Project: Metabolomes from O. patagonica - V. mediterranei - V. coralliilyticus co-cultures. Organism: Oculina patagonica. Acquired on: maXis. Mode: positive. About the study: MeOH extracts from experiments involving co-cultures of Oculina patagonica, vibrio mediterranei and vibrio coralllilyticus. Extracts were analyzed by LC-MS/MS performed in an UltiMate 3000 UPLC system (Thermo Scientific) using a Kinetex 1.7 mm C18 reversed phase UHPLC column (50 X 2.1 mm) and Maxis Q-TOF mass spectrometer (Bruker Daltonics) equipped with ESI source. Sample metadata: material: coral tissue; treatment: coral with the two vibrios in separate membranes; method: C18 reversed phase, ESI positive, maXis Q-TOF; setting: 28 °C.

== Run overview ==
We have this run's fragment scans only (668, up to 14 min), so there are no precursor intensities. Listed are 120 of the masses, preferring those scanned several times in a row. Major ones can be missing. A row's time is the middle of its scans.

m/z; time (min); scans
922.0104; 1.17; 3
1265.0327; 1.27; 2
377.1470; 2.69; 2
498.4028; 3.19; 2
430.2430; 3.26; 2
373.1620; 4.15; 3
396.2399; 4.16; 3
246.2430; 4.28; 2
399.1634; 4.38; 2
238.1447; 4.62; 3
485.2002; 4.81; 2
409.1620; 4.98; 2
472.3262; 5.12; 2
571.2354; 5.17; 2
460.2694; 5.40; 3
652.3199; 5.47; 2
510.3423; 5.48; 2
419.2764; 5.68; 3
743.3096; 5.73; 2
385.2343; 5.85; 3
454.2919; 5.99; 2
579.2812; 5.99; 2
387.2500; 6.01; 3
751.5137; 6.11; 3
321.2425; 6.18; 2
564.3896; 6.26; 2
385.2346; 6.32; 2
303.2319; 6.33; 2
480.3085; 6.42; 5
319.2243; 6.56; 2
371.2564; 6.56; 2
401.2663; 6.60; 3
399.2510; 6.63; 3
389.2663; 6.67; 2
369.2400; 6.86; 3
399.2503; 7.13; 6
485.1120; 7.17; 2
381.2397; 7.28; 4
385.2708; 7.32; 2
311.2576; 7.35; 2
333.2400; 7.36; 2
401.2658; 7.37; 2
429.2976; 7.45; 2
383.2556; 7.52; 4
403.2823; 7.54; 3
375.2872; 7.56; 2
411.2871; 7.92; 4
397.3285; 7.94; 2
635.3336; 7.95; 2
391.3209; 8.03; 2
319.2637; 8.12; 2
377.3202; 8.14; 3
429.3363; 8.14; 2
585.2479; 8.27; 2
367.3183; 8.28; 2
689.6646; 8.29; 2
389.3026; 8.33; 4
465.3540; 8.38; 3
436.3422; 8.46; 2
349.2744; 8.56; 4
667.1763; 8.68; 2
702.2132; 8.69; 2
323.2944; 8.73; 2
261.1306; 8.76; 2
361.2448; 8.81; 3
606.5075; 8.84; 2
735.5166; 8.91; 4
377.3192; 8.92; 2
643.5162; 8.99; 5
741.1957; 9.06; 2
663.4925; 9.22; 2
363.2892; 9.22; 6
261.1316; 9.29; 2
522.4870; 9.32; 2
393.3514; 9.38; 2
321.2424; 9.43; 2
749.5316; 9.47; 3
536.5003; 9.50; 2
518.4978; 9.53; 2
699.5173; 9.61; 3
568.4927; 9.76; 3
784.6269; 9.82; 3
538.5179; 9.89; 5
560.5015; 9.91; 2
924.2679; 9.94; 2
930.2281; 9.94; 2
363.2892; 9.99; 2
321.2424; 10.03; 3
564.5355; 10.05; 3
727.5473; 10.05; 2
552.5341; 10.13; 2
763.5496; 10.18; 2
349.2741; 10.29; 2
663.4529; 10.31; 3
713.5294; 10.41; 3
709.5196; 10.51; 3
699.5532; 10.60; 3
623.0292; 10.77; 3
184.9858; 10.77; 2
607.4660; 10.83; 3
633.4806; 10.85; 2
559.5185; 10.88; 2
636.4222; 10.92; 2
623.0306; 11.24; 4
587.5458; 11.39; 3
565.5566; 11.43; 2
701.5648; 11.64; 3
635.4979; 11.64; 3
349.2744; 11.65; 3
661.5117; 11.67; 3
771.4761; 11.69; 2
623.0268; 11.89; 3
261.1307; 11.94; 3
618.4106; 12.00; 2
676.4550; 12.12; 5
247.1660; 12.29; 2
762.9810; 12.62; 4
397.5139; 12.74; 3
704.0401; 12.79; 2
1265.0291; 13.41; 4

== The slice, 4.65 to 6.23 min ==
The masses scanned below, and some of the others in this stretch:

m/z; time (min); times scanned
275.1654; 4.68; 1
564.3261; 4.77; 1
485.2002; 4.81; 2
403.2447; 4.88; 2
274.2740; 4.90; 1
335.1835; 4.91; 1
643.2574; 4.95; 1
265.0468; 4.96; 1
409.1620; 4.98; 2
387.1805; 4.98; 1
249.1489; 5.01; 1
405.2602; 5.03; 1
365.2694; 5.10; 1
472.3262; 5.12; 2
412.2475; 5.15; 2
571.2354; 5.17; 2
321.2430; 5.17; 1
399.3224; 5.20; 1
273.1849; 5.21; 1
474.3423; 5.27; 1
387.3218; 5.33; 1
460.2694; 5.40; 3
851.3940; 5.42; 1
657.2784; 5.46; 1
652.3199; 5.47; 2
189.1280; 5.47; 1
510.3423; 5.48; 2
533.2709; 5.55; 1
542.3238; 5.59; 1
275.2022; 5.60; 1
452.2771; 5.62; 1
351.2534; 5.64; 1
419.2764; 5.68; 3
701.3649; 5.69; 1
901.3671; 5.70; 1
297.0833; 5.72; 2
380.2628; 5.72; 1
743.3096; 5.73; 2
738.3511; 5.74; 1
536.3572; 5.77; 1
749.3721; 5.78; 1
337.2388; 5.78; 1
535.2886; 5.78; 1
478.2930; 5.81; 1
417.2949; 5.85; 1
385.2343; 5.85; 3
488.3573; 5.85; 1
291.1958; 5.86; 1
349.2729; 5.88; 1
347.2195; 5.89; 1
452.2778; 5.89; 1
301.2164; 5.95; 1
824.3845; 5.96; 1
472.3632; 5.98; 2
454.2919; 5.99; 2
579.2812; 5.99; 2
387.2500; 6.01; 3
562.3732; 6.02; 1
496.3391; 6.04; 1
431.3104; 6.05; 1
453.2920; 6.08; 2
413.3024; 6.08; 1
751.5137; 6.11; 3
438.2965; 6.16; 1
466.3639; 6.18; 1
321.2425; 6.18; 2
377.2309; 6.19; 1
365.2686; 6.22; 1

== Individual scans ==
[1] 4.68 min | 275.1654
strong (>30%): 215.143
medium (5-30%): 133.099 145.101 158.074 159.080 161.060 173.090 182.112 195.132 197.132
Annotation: Ion C17H23O3+, likely [M+H]+ of C17H22O3; structure open.
Assigned peaks: 145.101 C11H13+; 159.080 C11H11O+; 161.060 C10H9O2+; 197.132 C15H17+ (C2H6O3 lost); 215.143 C15H19O+ (C2H4O2 lost)

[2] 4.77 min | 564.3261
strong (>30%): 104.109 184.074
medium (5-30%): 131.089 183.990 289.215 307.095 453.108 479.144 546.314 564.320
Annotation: The ion is C27H51NO9P+. A better scan would help confirm this.
Assigned peaks: 184.074 C5H15NO4P+; 289.215 C19H29O2+

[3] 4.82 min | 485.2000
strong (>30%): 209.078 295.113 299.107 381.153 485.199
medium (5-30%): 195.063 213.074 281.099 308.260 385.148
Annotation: Ion C21H34NaO11+, likely [M+Na]+ of C21H34O11; structure open. Class: Carboxylic acids and derivatives.
Assigned peaks: 195.063 C8H12NaO4+; 209.078 C9H14NaO4+; 213.074 C8H14NaO5+; 281.099 C12H18NaO6+; 485.199 C21H34NaO11+ (precursor)
Ranked candidates for C21H34O11 [M+Na]+: COC(=O)CC(C)OC(=O)CC(C)OC(=O)CC(C)OC(=O)CC(C)OC(=O)CC(C)O (in silico), p=0.23; something else, p=0.77

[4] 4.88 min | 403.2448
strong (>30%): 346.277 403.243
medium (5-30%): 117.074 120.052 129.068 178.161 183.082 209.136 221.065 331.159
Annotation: Ion formula probably C22H36NaO5+. A better scan would help confirm this.

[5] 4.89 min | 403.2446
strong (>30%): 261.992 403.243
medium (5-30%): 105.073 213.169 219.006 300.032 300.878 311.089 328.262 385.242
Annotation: Ion formula probably C22H36NaO5+. Some main peaks are unassigned, so the spectrum may be mixed.

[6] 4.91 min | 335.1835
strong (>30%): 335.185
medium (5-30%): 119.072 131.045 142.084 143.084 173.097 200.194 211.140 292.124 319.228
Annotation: Ion formula probably C17H28NaO5+. This ion alone may not settle the call.

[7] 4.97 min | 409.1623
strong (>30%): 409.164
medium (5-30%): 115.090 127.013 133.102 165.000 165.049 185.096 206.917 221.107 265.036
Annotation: Ion formula probably C22H26NaO6+. This ion alone may not settle the call.

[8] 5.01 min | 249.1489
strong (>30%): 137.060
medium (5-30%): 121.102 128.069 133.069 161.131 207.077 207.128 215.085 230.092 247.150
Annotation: Ion formula probably C15H21O3+. Some main peaks are unassigned, so the spectrum may be mixed.

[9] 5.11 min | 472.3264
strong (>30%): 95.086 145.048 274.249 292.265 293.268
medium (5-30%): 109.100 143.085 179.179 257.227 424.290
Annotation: Ion formula probably C25H46NO7+.

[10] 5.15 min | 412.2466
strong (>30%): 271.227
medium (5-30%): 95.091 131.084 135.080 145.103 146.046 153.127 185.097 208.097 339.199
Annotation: lysophosphatidylethanolamine; LPE 13:0; C18H38NO7P; [M+H]+. Branching and the place of the chain on the backbone are not determined.
Assigned peaks: 135.080 C9H11O+; 146.046 C5H8NO4+; 153.127 C10H17O+; 185.097 C13H13O+; 208.097 C11H14NO3+; 271.227 C16H31O3+

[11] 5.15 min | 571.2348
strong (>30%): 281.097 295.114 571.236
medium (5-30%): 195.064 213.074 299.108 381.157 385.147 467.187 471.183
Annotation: Ion C25H40NaO13+, likely [M+Na]+ of C25H40O13; structure open. Class: Carboxylic acids and derivatives.
Assigned peaks: 213.074 C8H14NaO5+; 381.157 C19H25O8+; 467.187 C21H32NaO10+; 571.236 C25H40NaO13+ (precursor)
Ranked candidates for C25H40O13 [M+Na]+: COC(=O)CC(C)OC(=O)CC(C)OC(=O)CC(C)OC(=O)CC(C)OC(=O)CC(C)OC(=O)CC(C)O (in silico), p=0.18; CCC(O)C(=O)OC(CC)C(=O)OC(CC)C(=O)OC(CC)C(=O)OC(CC)C(=O)OC(CC)C(=O)OC, p=0.04; something else, p=0.78

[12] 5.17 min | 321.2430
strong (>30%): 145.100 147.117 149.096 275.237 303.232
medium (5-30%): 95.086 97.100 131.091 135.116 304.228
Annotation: Ion C20H33O3+, likely [M+H]+ of C20H32O3; structure open. Some main peaks are unassigned, so the spectrum may be mixed.

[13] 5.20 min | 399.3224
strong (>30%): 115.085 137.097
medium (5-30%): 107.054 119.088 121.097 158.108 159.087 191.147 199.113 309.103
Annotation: Ranked ion formulas (unconfirmed): C22H43N2O4+, score 0.75. The first would be C22H42N2O4 as [M+H]+. Under C22H43N2O4+: assigned ions: 199.113 C14H15O+, 137.097 C9H13O+, 121.097 C4H13N2O2+, 115.085 C5H11N2O+.

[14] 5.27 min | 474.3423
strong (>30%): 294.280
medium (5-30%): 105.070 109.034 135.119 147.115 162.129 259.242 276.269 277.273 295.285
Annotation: Ion formula probably C25H48NO7+.
Assigned peaks: 105.070 C8H9+; 162.129 C11H16N+; 259.242 C19H31+; 276.269 C19H34N+; 294.280 C19H36NO+

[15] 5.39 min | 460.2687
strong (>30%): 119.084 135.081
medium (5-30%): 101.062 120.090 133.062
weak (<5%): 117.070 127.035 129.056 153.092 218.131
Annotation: The ion is C26H38NO6+.
Assigned peaks: 117.070 C9H9+; 119.084 C9H11+; 129.056 C6H9O3+; 135.081 C9H11O+; 153.092 C9H13O2+

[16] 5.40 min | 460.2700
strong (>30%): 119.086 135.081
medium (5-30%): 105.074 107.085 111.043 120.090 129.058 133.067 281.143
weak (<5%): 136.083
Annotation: The ion is C26H38NO6+. A better scan would help confirm this.
Assigned peaks: 107.085 C8H11+; 111.043 C6H7O2+; 119.086 C9H11+; 135.081 C9H11O+

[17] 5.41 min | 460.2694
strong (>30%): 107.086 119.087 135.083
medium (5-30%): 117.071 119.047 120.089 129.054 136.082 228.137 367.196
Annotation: The ion is C26H38NO6+. A better scan would help confirm this.
Assigned peaks: 107.086 C8H11+; 117.071 C9H9+; 119.087 C9H11+; 129.054 C6H9O3+; 228.137 C15H18NO+

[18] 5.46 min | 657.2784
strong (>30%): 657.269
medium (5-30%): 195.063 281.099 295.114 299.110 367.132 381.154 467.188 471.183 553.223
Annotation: Ion C29H46NaO15+, likely [M+Na]+ of C29H46O15; structure open. Class: Carboxylic acids and derivatives.
Assigned peaks: 195.063 C8H12NaO4+; 299.110 C12H20NaO7+; 553.223 C25H38NaO12+; 657.269 C29H46NaO15+ (precursor)
Ranked candidates for C29H46O15 [M+Na]+: COC(=O)CC(C)OC(=O)CC(C)OC(=O)CC(C)OC(=O)CC(C)OC(=O)CC(C)OC(=O)CC(C)OC(=O)CC(C)O (in silico), p=0.18; something else, p=0.82

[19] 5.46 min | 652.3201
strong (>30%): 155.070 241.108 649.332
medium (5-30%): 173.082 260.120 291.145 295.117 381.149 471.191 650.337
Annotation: Appears at about the same time as scan 18, and the two masses fit one molecule, C29H46O15, as [M+Na]+ there and [M+NH4]+ here. So this ion is probably C29H50NO15+.
Assigned peaks: 155.070 C8H11O3+; 173.082 C8H13O4+; 241.108 C12H17O5+; 291.145 C13H23O7+; 295.117 C15H19O6+

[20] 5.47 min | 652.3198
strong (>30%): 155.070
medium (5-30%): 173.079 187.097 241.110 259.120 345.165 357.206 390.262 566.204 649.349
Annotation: Appears at about the same time as scan 18, and the two masses fit one molecule, C29H46O15, as [M+Na]+ there and [M+NH4]+ here. So this ion is probably C29H50NO15+.
Assigned peaks: 155.070 C8H11O3+; 187.097 C9H15O4+; 345.165 C27H21+; 357.206 C22H29O4+; 390.262 C23H36NO4+; 566.204 C23H36NO15+ (C6H14 lost)

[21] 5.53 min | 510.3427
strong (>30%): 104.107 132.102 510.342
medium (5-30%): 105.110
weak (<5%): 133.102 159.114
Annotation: [M+H]+ of C28H47NO7; probably LDGCC 18:4, CCC=CCC=CCC=CCC=CCCCCC(=O)OCC(O)COC(OCC[N+](C)(C)C)C(=O)[O-] or a near isomer.
Assigned peaks: 104.107 C5H14NO+; 132.102 C6H14NO2+; 133.102 C10H13+; 510.342 C28H48NO7+ (precursor)
Ranked candidates: LDGCC 18:4, CCC=CCC=CCC=CCC=CCCCCC(=O)OCC(O)COC(OCC[N+](C)(C)C)C(=O)[O-] as [M+H]+, p=0.14; LDGCC 18:4, CCC=CCC=CCC=CCC=CCCCCC(=O)OCC(O)COC(OCC[N+](C)(C)C)C(=O)O as [M]+, p=0.07; something else, p=0.79

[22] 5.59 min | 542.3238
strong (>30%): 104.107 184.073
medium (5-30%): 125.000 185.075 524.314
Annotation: Fragments are those of a lysophosphatidylcholine. Mass fits LPC 20:5, C28H48NO7P, as [M+H]+. The chain is known only by its carbons and double bonds.
Assigned peaks: 104.107 C5H14NO+; 125.000 C2H6O4P+; 184.073 C5H15NO4P+; 524.314 C28H47NO6P+ (H2O lost)

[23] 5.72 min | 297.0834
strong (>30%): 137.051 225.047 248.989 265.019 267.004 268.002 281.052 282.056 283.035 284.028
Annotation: Likely siloxane background ion. A better scan would help confirm this.

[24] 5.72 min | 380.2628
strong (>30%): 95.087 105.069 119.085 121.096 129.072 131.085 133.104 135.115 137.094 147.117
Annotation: Small ions: 147.117 C11H15+.

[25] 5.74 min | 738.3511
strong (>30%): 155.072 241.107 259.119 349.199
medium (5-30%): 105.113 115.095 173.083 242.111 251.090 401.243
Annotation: The ion is C33H56NO17+. Class: Carboxylic acids and derivatives. This ion alone may not settle the call.
Assigned peaks: 241.107 C12H17O5+; 251.090 C13H15O5+; 259.119 C12H19O6+; 349.199 C20H29O5+

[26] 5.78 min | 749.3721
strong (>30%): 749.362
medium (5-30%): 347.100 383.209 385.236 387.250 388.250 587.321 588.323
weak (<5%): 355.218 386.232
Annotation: Ion formula probably C37H58NaO14+.
Assigned peaks: 347.100 C14H19O10+; 383.209 C20H31O7+; 587.321 C31H48NaO9+

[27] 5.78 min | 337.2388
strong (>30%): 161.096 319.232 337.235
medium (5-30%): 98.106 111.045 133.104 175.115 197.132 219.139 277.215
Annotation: Ion C20H33O4+, likely [M+H]+ of C20H32O4; structure open.

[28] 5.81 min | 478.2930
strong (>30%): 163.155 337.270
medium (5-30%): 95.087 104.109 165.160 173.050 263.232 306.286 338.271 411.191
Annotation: Ion formula probably C23H45NO7P+.

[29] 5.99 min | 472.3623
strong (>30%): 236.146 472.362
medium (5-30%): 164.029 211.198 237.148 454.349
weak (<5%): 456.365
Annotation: Ion formula probably C26H50NO6+. Some main peaks are unassigned, so the spectrum may be mixed.

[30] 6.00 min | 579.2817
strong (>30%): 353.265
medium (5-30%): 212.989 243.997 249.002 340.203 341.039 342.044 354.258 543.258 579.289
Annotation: A weak lead: SQMG 16:0, C25H48O11S, [M+Na]+. A better scan would help confirm this.
Assigned peaks: 353.265 C19H38NaO4+

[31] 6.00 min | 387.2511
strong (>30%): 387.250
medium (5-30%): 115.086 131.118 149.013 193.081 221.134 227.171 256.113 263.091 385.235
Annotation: Ion formula probably C22H36NaO4+. A better scan would help confirm this.

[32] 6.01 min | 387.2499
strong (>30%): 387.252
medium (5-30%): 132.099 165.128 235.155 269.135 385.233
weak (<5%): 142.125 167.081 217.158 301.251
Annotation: Ion formula probably C22H36NaO4+. A better scan would help confirm this.

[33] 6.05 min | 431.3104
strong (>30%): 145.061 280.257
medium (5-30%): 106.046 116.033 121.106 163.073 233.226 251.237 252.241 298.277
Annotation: The ion is C22H43N2O6+. A better scan would help confirm this.

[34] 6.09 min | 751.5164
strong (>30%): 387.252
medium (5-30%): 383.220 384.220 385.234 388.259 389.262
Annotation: Ion formula probably C44H72NaO8+.
Assigned peaks: 385.234 C22H34NaO4+

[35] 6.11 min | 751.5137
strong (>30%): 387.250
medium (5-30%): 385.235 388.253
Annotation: Ion formula probably C44H72NaO8+. A better scan would help confirm this.

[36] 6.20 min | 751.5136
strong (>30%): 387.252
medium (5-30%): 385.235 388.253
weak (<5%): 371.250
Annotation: Ion formula probably C44H72NaO8+.

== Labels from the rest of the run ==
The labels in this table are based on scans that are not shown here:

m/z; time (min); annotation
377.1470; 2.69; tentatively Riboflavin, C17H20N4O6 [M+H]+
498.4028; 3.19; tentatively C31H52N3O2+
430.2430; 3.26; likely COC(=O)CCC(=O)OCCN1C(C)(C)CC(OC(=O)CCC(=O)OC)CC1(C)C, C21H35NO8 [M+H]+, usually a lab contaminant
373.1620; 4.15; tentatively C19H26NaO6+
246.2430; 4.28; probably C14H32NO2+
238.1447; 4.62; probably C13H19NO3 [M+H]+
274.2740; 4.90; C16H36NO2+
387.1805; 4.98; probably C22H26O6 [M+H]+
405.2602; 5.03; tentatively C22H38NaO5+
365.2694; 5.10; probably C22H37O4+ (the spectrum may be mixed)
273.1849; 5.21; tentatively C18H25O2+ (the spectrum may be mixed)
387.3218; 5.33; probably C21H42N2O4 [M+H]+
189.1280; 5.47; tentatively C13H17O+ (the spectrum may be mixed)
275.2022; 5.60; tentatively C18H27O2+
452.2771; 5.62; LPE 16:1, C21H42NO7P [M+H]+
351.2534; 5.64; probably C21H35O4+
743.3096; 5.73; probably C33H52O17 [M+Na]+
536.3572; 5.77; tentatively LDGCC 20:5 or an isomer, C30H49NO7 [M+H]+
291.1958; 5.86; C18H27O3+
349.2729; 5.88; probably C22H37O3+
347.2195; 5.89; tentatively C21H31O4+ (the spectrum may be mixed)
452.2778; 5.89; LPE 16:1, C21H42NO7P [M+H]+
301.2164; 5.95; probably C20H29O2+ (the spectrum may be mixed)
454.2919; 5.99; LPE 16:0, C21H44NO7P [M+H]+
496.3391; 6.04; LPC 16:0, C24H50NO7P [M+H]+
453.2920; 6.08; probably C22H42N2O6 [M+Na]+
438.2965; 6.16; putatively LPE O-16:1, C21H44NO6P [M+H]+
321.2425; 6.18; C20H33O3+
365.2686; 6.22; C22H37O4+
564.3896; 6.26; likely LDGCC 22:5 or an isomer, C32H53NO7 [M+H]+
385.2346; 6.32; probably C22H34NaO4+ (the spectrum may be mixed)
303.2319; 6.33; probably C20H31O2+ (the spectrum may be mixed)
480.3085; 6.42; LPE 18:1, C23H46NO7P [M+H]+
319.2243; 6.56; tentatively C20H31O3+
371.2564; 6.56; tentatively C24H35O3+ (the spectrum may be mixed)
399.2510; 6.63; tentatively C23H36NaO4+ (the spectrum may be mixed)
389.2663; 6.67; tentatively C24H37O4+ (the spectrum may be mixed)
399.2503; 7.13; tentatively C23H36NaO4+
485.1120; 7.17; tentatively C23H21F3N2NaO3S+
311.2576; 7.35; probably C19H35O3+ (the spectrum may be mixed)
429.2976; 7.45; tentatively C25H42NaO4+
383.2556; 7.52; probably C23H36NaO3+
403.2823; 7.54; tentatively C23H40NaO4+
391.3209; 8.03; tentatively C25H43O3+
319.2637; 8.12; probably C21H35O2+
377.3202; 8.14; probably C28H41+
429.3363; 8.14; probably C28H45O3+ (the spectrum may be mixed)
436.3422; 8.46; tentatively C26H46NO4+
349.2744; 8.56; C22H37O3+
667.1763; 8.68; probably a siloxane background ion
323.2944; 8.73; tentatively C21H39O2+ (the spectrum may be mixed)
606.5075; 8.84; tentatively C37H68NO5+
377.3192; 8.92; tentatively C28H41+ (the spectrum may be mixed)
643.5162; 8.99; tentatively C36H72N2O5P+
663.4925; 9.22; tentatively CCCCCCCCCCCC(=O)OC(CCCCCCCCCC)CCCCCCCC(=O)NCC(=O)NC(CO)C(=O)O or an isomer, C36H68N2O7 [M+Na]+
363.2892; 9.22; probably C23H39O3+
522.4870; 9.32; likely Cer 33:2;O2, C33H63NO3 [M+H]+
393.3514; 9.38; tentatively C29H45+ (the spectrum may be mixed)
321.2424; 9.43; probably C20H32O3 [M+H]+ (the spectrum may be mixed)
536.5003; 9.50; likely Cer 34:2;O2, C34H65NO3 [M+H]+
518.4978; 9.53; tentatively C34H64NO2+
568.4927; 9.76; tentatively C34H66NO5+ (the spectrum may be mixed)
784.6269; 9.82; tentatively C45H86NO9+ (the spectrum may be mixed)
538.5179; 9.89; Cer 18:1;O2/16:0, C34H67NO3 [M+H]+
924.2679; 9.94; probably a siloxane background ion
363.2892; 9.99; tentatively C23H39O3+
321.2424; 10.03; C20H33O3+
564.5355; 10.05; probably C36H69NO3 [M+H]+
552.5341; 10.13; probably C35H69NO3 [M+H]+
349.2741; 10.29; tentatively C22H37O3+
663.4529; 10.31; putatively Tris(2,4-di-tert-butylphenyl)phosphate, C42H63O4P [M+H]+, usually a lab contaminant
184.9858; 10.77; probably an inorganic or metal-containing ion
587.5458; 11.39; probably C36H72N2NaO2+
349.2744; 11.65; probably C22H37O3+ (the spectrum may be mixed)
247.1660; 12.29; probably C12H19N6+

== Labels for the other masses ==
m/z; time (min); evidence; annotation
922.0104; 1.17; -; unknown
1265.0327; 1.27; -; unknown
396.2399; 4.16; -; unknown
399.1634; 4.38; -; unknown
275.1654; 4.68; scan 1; probably C17H22O3 [M+H]+
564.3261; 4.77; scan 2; probably C27H51NO9P+
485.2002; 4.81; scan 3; probably C21H34O11 [M+Na]+
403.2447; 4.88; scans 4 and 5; tentatively C22H36NaO5+
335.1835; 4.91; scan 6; tentatively C17H28NaO5+
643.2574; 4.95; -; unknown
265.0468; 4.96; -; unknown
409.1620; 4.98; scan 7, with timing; probably [M+Na]+ of the molecule that gives 387.1805 (C22H26O6)
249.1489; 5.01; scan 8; tentatively C15H21O3+ (the spectrum may be mixed)
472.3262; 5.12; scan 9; tentatively C25H46NO7+
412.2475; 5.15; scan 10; LPE 13:0, C18H38NO7P [M+H]+
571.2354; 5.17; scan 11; probably C25H40O13 [M+Na]+
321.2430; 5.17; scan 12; probably C20H32O3 [M+H]+ (the spectrum may be mixed)
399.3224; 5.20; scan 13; unknown
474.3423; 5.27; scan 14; tentatively C25H48NO7+
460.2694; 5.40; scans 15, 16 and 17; C26H38NO6+
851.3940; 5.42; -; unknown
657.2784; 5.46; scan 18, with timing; probably [M+Na]+ of the molecule that gives 652.3199 (C29H46O15)
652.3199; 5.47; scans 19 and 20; probably C29H46O15 [M+NH4]+
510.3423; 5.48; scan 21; likely LDGCC 18:4 or an isomer, C28H47NO7 [M+H]+
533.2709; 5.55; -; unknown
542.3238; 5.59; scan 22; LPC 20:5, C28H48NO7P [M+H]+
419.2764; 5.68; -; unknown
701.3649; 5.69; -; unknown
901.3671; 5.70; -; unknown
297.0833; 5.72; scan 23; probably a siloxane background ion
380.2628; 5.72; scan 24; unknown
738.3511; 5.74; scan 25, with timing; probably [M+NH4]+ of the molecule that gives 743.3096 (C33H52O17)
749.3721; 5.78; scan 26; tentatively C37H58NaO14+
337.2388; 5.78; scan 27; probably C20H32O4 [M+H]+
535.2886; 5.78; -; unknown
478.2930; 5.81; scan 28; tentatively C23H45NO7P+
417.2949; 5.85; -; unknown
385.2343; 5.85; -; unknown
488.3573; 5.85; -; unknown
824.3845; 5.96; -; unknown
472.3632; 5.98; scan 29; tentatively C26H50NO6+ (the spectrum may be mixed)
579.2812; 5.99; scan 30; tentatively SQMG 16:0, C25H48O11S [M+Na]+
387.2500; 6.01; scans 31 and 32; tentatively C22H36NaO4+
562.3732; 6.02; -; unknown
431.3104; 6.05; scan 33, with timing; probably [M+H]+ of the molecule that gives 453.2920 (C22H42N2O6)
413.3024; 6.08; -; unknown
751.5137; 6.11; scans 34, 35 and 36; tentatively C44H72NaO8+
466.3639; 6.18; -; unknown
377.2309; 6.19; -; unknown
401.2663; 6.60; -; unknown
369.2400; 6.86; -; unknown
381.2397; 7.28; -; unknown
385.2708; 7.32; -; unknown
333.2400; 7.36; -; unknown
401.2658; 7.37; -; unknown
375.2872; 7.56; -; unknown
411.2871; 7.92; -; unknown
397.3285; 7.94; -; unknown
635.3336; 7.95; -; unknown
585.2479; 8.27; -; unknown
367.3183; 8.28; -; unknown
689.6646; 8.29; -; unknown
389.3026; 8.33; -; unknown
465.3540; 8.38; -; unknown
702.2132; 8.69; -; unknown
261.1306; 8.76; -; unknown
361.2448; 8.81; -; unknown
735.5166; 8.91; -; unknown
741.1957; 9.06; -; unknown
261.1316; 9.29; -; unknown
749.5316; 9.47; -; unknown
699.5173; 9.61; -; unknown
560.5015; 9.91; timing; probably [M+Na]+ of the molecule that gives 538.5179 (Cer 18:1;O2/16:0)
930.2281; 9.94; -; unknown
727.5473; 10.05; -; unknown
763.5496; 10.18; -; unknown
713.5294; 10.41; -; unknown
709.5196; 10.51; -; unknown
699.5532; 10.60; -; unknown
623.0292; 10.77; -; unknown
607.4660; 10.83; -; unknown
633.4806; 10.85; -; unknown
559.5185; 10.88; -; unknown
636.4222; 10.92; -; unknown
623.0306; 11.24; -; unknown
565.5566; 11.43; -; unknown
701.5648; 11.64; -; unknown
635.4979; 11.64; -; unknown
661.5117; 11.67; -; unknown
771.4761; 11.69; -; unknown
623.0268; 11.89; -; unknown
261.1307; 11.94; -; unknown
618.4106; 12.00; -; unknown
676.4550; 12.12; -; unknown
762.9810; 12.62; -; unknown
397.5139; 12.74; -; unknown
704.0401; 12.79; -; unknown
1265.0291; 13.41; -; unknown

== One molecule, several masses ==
- At 4.98 min, 2 masses probably come from one molecule, C22H26O6: 387.1805 [M+H]+ and 409.1620 [M+Na]+.
- At 5.47 min, 2 masses probably come from one molecule, C29H46O15: 652.3199 [M+NH4]+ and 657.2784 [M+Na]+.
- At 5.73 min, 2 masses probably come from one molecule, C33H52O17: 743.3096 [M+Na]+ and 738.3511 [M+NH4]+.
- At 6.08 min, 2 masses probably come from one molecule, C22H42N2O6: 453.2920 [M+Na]+ and 431.3104 [M+H]+.
- At 9.89 min, 2 masses probably come from one molecule, Cer 18:1;O2/16:0 (C34H67NO3): 538.5179 [M+H]+ and 560.5015 [M+Na]+.